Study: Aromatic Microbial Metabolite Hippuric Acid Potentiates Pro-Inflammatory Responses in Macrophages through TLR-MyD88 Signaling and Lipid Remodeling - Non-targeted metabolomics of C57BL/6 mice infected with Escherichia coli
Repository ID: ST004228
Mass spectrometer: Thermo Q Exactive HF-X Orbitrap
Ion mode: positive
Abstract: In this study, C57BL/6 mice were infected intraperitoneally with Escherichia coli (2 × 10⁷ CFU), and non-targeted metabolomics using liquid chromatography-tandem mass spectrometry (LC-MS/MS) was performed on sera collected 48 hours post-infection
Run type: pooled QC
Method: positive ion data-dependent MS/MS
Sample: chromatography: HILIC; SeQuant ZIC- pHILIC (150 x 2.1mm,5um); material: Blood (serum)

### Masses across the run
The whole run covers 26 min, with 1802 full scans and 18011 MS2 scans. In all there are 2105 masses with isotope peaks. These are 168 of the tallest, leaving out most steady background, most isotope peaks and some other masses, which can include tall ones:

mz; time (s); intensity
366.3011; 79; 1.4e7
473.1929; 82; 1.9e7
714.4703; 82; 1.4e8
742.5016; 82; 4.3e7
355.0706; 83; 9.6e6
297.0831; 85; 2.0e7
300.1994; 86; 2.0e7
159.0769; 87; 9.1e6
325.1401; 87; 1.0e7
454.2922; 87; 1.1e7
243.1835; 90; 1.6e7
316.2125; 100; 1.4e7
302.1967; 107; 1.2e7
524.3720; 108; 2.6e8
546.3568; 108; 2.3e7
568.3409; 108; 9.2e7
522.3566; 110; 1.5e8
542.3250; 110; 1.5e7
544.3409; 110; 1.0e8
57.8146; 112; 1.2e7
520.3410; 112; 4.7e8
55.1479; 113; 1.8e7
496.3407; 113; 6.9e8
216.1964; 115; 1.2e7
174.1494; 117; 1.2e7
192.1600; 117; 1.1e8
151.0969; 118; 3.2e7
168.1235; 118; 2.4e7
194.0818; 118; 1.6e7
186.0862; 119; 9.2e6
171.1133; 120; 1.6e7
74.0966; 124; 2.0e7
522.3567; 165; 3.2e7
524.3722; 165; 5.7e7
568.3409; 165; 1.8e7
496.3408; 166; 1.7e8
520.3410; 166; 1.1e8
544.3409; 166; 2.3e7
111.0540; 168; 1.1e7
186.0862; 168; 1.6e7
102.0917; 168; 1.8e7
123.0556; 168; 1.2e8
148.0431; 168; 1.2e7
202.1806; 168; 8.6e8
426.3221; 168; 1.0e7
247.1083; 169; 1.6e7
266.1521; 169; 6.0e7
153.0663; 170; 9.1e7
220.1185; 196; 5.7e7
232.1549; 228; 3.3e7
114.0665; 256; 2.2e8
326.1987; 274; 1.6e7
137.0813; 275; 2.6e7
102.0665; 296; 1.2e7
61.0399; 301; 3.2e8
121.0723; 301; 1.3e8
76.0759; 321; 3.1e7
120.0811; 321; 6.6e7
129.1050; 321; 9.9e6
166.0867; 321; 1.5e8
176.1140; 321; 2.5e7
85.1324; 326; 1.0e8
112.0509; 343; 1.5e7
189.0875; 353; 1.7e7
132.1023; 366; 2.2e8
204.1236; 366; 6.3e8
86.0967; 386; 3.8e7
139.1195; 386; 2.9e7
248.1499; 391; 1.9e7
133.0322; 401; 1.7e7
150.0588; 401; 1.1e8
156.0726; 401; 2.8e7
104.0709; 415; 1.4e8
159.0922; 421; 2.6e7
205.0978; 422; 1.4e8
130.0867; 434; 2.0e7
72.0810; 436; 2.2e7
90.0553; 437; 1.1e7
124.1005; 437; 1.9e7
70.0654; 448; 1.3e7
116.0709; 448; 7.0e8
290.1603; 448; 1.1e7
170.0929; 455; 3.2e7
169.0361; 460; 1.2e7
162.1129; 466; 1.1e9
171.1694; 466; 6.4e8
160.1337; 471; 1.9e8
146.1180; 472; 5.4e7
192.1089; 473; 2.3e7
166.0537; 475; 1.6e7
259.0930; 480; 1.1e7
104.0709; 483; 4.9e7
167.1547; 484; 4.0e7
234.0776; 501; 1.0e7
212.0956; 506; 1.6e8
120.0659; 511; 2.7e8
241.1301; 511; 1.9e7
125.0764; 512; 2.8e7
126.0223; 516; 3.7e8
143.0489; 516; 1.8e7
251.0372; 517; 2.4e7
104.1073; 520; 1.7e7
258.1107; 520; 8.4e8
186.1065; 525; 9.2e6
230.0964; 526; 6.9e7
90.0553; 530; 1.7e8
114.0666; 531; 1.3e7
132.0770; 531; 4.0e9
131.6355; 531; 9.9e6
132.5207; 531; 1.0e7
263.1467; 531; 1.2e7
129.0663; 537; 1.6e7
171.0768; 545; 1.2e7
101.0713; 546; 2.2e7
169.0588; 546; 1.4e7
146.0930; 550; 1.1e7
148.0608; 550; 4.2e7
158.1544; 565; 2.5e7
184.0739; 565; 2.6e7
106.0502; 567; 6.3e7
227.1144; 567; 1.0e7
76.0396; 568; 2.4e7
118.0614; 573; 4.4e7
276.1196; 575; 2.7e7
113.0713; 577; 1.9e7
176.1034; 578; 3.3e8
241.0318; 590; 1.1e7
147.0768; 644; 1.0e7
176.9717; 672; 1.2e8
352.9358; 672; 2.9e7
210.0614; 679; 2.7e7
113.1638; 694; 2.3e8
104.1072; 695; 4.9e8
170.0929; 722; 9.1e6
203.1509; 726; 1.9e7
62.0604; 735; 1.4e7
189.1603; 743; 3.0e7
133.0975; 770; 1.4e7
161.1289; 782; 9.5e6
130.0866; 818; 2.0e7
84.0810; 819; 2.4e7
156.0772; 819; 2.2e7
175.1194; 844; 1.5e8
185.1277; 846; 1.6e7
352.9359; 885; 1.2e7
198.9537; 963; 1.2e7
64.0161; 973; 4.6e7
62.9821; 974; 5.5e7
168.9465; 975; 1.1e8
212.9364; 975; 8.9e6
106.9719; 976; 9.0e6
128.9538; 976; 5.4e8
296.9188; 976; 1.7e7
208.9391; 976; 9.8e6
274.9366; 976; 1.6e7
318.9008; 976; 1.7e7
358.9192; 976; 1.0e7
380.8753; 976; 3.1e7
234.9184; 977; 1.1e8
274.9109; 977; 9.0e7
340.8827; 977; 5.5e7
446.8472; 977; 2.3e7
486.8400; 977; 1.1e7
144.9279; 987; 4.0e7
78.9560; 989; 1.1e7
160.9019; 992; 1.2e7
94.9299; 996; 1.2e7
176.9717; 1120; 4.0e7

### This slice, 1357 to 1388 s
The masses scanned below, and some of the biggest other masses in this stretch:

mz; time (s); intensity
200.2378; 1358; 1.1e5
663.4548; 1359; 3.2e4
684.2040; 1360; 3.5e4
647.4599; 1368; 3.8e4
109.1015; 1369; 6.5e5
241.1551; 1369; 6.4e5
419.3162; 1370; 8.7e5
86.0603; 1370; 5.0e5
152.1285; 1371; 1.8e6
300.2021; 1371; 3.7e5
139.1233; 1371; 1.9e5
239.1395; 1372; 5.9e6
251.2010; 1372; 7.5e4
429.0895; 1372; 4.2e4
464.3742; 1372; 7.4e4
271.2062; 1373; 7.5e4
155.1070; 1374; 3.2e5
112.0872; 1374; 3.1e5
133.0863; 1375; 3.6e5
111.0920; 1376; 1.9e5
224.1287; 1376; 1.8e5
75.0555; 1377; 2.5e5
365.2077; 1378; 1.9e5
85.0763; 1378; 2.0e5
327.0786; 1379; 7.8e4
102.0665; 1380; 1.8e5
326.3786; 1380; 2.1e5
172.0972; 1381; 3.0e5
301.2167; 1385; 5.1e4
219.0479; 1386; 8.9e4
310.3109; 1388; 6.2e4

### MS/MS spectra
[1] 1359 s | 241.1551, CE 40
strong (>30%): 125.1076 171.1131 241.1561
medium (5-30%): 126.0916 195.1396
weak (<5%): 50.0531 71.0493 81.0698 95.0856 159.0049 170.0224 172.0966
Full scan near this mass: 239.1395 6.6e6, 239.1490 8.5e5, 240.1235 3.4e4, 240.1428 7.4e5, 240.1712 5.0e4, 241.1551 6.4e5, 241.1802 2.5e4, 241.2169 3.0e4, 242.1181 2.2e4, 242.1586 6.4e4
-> The ion is C12H21N2O3+. Class: Carboxylic acids and derivatives.
Peak assignments: 241.1561: C12H21N2O3+ (precursor) | 172.0966: C8H14NO3+ (loss of C4H7N) | 171.1131: C8H15N2O2+ (loss of C4H6O) | 126.0916: C7H12NO+ | 125.1076: C7H13N2+ | 71.0493: C4H7O+

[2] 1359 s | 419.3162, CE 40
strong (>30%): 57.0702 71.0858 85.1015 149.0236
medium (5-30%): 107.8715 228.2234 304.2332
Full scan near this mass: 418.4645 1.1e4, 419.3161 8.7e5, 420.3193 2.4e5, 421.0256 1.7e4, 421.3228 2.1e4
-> C26H43O4+; most likely C26H42O4 as [M+H]+. No structure assigned. Class: Benzene and substituted derivatives.
Peak assignments: 149.0236: C8H5O3+ | 85.1015: C6H13+ | 71.0858: C5H11+ | 57.0702: C4H9+

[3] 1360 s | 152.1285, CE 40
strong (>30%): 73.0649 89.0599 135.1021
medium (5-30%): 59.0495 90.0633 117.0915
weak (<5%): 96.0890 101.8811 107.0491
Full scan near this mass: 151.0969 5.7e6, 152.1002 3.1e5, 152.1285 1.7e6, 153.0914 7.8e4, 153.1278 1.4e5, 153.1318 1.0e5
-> C6H18NO3+; most likely C6H14O3 as [M+NH4]+. No structure assigned.
Peak assignments: 135.1021: C6H15O3+ (loss of NH3) | 117.0915: C6H13O2+ (loss of H2O + NH3) | 89.0599: C4H9O2+ | 73.0649: C4H9O+ | 59.0495: C3H7O+
Candidates for C6H14O3 [M+NH4]+, with the chance of each: 2-(2-Ethoxyethoxy)ethanol, CCOCCOCCO (60%) | something else (40%)

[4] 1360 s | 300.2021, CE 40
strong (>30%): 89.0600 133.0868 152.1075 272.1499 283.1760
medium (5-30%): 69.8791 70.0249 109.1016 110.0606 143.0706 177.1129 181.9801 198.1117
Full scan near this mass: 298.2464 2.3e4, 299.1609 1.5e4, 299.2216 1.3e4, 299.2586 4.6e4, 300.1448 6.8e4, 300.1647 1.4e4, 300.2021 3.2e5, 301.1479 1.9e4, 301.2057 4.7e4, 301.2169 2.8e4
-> The ion is C12H30NO7+. Class: Organooxygen compounds.
Peak assignments: 283.1760: C12H27O7+ (loss of NH3) | 152.1075: C9H14NO+ | 143.0706: C7H11O3+ | 133.0868: C6H13O3+ | 109.1016: C8H13+ | 89.0600: C4H9O2+

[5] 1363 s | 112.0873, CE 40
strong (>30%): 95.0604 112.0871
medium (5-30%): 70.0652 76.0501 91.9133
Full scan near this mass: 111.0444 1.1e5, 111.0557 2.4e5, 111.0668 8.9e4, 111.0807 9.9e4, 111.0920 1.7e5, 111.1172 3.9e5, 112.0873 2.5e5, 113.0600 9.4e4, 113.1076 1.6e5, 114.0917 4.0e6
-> C5H10N3+; most likely C5H9N3 as [M+H]+. No structure assigned.
Peak assignments: 112.0871: C5H10N3+ (precursor) | 95.0604: C5H7N2+ (loss of NH3) | 70.0652: C4H8N+ (loss of CH2N2)
Candidates for C5H9N3 [M+H]+, with the chance of each: Betazole, NCCc1ccn[nH]1 (30%) | 5-methyl-1,4-dihydropyrimidin-2-amine, CC1=CNC(N)=NC1 (4%) | something else (66%)

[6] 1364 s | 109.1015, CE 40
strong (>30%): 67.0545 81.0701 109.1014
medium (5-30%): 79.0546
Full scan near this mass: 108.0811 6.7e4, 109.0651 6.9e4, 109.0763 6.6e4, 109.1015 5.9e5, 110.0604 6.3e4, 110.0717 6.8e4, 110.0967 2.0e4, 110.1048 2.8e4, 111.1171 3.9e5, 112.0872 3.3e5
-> The ion is C8H13+.
Peak assignments: 109.1014: C8H13+ (precursor) | 81.0701: C6H9+ (loss of C2H4) | 79.0546: C6H7+ (loss of C2H6) | 67.0545: C5H7+ (loss of C3H6)

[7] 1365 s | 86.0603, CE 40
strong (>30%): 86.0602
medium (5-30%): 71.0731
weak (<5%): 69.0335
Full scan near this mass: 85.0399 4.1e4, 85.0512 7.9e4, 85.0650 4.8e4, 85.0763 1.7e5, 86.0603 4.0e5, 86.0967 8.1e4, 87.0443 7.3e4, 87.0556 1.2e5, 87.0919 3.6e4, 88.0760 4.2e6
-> Best ion formula, uncertain: C4H8NO+. May be an in-source fragment.

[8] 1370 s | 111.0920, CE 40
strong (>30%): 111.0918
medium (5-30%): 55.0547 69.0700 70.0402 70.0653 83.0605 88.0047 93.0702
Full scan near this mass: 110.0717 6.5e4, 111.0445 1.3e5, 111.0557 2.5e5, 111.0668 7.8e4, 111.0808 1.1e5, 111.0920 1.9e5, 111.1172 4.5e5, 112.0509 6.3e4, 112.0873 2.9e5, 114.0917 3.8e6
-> The ion is C6H11N2+. The spectrum may be mixed.
Peak assignments: 111.0918: C6H11N2+ (precursor) | 83.0605: C4H7N2+ (loss of C2H4) | 70.0653: C4H8N+ (loss of C2H3N) | 69.0700: C5H9+ (loss of CH2N2) | 55.0547: C4H7+ (loss of C2H4N2)

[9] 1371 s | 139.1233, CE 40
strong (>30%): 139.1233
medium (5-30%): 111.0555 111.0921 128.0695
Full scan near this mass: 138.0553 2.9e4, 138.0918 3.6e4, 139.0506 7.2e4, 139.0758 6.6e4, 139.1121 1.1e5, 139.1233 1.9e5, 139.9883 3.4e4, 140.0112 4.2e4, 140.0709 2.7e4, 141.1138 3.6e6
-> The ion is C8H15N2+. The spectrum may be mixed.

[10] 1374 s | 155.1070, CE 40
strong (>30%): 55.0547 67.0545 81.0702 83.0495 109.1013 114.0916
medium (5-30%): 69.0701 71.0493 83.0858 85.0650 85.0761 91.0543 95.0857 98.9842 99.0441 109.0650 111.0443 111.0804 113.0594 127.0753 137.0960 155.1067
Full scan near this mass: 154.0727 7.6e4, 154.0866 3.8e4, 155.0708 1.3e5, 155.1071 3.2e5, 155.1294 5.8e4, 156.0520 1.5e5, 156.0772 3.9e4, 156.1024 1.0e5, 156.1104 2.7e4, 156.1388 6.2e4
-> C9H15O2+; most likely C9H14O2 as [M+H]+. No structure assigned.
Peak assignments: 155.1067: C9H15O2+ (precursor) | 137.0960: C9H13O+ (loss of H2O) | 127.0753: C7H11O2+ (loss of C2H4) | 113.0594: C6H9O2+ (loss of C3H6) | 111.0804: C7H11O+ (loss of C2H4O) | 111.0443: C6H7O2+ (loss of C3H8) | 109.1013: C8H13+ (loss of CH2O2) | 109.0650: C7H9O+ (loss of C2H6O) | 99.0441: C5H7O2+ (loss of C4H8) | 95.0857: C7H11+ (loss of C2H4O2) | 91.0543: C7H7+ | 85.0650: C5H9O+ (loss of C4H6O) | 83.0858: C6H11+ (loss of C3H4O2) | 83.0495: C5H7O+ (loss of C4H8O) | 81.0702: C6H9+ (loss of C3H6O2) | 71.0493: C4H7O+ (loss of C5H8O) | 69.0701: C5H9+ (loss of C4H6O2) | 67.0545: C5H7+ (loss of C4H8O2) | 55.0547: C4H7+

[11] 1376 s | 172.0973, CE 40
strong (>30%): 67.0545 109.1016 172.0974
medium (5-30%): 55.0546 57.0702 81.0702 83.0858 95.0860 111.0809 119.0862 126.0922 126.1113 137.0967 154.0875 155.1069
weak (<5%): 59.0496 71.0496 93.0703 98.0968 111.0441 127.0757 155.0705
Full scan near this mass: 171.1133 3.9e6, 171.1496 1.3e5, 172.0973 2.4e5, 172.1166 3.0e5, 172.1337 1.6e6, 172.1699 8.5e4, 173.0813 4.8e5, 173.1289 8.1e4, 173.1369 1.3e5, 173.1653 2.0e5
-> The ion is C8H14NO3+. The spectrum may be mixed.

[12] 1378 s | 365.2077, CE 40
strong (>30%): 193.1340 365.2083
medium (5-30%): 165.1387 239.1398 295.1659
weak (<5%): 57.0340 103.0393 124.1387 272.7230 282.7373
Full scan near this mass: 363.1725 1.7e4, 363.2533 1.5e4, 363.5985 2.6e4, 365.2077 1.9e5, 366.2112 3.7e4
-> C19H29N2O5+ fits the precursor's mass; [M+H]+ of C19H28N2O5. Structure not assigned.
Peak assignments: 365.2083: C19H29N2O5+ (precursor) | 295.1659: C15H23N2O4+ (loss of C4H6O) | 239.1398: C12H19N2O3+ | 193.1340: C11H17N2O+ | 165.1387: C10H17N2+ | 57.0340: C3H5O+

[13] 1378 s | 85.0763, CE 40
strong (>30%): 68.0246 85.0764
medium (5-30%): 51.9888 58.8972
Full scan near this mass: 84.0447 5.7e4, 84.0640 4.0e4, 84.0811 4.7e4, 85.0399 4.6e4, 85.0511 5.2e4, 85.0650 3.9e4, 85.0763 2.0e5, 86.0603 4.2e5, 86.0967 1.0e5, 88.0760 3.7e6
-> The ion is C4H9N2+. May be an in-source fragment.

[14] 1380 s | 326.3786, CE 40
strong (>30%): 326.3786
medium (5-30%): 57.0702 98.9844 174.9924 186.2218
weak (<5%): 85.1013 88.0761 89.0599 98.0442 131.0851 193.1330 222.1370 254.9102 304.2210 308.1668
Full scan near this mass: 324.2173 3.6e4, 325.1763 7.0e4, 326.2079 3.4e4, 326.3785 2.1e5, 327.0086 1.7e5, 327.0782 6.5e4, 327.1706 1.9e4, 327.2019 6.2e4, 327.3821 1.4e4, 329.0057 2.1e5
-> The ion is C22H48N+.

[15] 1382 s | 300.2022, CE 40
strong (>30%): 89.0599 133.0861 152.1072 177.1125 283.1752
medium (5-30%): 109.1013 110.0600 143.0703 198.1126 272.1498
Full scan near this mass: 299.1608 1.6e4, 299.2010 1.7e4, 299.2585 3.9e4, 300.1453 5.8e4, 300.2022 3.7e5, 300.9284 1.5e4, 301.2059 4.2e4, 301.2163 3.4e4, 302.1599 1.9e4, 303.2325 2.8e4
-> The ion is C12H30NO7+. Class: Organooxygen compounds.
Peak assignments: 283.1752: C12H27O7+ (loss of NH3) | 198.1126: C10H16NO3+ | 152.1072: C9H14NO+ | 143.0703: C7H11O3+ | 133.0861: C6H13O3+ | 109.1013: C8H13+ | 89.0599: C4H9O2+

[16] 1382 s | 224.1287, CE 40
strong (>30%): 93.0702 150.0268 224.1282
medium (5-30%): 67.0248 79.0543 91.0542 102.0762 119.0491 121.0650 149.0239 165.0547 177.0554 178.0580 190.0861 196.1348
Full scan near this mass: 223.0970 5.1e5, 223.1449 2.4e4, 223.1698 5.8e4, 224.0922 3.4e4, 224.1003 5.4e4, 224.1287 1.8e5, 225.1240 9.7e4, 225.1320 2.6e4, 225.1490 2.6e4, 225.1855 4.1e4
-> The ion is C12H18NO3+.
Peak assignments: 224.1282: C12H18NO3+ (precursor) | 196.1348: C11H18NO2+ (loss of CO) | 190.0861: C11H12NO2+ | 165.0547: C9H9O3+ (loss of C3H9N) | 121.0650: C8H9O+ | 119.0491: C8H7O+ | 93.0702: C7H9+ | 91.0542: C7H7+ | 79.0543: C6H7+

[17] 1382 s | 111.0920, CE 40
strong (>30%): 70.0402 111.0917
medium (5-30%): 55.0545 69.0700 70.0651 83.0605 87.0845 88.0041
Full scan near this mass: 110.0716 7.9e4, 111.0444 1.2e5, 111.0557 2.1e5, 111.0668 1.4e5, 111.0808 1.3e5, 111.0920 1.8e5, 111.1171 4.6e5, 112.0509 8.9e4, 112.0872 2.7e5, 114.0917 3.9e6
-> The ion is C6H11N2+. The spectrum may be mixed.
Peak assignments: 111.0917: C6H11N2+ (precursor) | 83.0605: C4H7N2+ (loss of C2H4) | 70.0651: C4H8N+ (loss of C2H3N) | 69.0700: C5H9+ (loss of CH2N2) | 55.0545: C4H7+ (loss of C2H4N2)

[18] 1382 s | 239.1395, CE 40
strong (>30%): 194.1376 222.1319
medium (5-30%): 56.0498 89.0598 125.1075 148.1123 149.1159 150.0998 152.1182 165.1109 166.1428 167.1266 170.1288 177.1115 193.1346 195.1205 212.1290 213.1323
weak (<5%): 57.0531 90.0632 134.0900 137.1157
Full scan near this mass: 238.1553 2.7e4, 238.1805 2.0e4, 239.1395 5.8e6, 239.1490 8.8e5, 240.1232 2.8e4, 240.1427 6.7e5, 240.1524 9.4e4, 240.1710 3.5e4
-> Best ion formula, uncertain: C12H19N2O3+. Another ion of the same compound would help confirm this. Some main peaks are unassigned, so the spectrum may be mixed.

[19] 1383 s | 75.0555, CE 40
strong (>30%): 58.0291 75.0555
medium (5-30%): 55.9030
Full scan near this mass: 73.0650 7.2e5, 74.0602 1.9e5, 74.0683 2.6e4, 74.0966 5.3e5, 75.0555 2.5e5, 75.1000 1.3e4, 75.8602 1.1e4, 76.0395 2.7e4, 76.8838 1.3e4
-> C2H7N2O+; most likely C2H6N2O as [M+H]+. No structure assigned. This scan alone may not settle the call.
Peak assignments: 75.0555: C2H7N2O+ (precursor) | 58.0291: C2H4NO+ (loss of NH3)
Candidates for C2H6N2O [M+H]+, with the chance of each: Acethydrazide, CC(=O)NN (14%) | Glycinamide, NCC(N)=O (5%) | Methylurea, CNC(N)=O (4%) | something else (77%)

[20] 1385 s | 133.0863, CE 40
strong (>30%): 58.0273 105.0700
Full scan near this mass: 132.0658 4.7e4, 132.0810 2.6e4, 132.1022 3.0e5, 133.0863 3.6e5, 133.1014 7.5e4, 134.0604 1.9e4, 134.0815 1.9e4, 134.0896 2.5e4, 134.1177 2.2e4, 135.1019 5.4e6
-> The ion is C6H13O3+. This scan alone may not settle the call.

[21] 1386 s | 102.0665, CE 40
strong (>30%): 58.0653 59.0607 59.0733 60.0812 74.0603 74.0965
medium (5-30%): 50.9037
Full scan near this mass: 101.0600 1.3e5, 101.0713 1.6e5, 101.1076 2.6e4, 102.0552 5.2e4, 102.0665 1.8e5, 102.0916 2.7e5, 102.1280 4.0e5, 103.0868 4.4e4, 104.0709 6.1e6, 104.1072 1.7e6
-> C3H8N3O+; most likely C3H7N3O as [M+H]+. No structure assigned. The spectrum may be mixed.

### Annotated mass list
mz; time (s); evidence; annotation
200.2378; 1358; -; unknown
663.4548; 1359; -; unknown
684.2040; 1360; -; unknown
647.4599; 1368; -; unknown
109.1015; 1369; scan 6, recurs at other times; C8H13+ (perhaps background, or a peak's tail)
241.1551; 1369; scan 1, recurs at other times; C12H21N2O3+ (perhaps background, or a peak's tail)
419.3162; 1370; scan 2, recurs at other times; probably C26H42O4 [M+H]+ (perhaps background, or a peak's tail)
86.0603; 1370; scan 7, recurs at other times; tentatively C4H8NO+ (perhaps background, or a peak's tail)
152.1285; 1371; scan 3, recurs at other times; probably C6H14O3 [M+NH4]+ (perhaps background, or a peak's tail)
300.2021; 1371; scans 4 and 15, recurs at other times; C12H30NO7+ (perhaps background, or a peak's tail)
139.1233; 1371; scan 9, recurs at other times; probably C8H15N2+ (the spectrum may be mixed) (perhaps background, or a peak's tail)
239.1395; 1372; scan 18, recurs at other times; tentatively C12H19N2O3+ (the spectrum may be mixed) (perhaps background, or a peak's tail)
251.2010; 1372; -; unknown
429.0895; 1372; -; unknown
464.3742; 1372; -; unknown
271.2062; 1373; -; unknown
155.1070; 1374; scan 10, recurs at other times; probably C9H14O2 [M+H]+ (perhaps background, or a peak's tail)
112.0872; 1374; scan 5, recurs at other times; probably C5H9N3 [M+H]+ (perhaps background, or a peak's tail)
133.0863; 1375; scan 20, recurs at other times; probably C6H13O3+ (perhaps background, or a peak's tail)
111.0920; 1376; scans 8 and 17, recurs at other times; C6H11N2+ (the spectrum may be mixed) (perhaps background, or a peak's tail)
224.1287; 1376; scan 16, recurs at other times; C12H18NO3+ (perhaps background, or a peak's tail)
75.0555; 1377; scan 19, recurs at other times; probably C2H6N2O [M+H]+ (perhaps background, or a peak's tail)
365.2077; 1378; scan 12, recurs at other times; probably C19H28N2O5 [M+H]+ (perhaps background, or a peak's tail)
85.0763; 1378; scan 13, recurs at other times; probably C4H9N2+ (perhaps background, or a peak's tail)
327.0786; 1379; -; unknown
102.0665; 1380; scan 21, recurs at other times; probably C3H7N3O [M+H]+ (the spectrum may be mixed) (perhaps background, or a peak's tail)
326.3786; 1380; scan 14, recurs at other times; probably C22H48N+ (perhaps background, or a peak's tail)
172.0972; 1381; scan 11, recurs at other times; probably C8H14NO3+ (the spectrum may be mixed) (perhaps background, or a peak's tail)
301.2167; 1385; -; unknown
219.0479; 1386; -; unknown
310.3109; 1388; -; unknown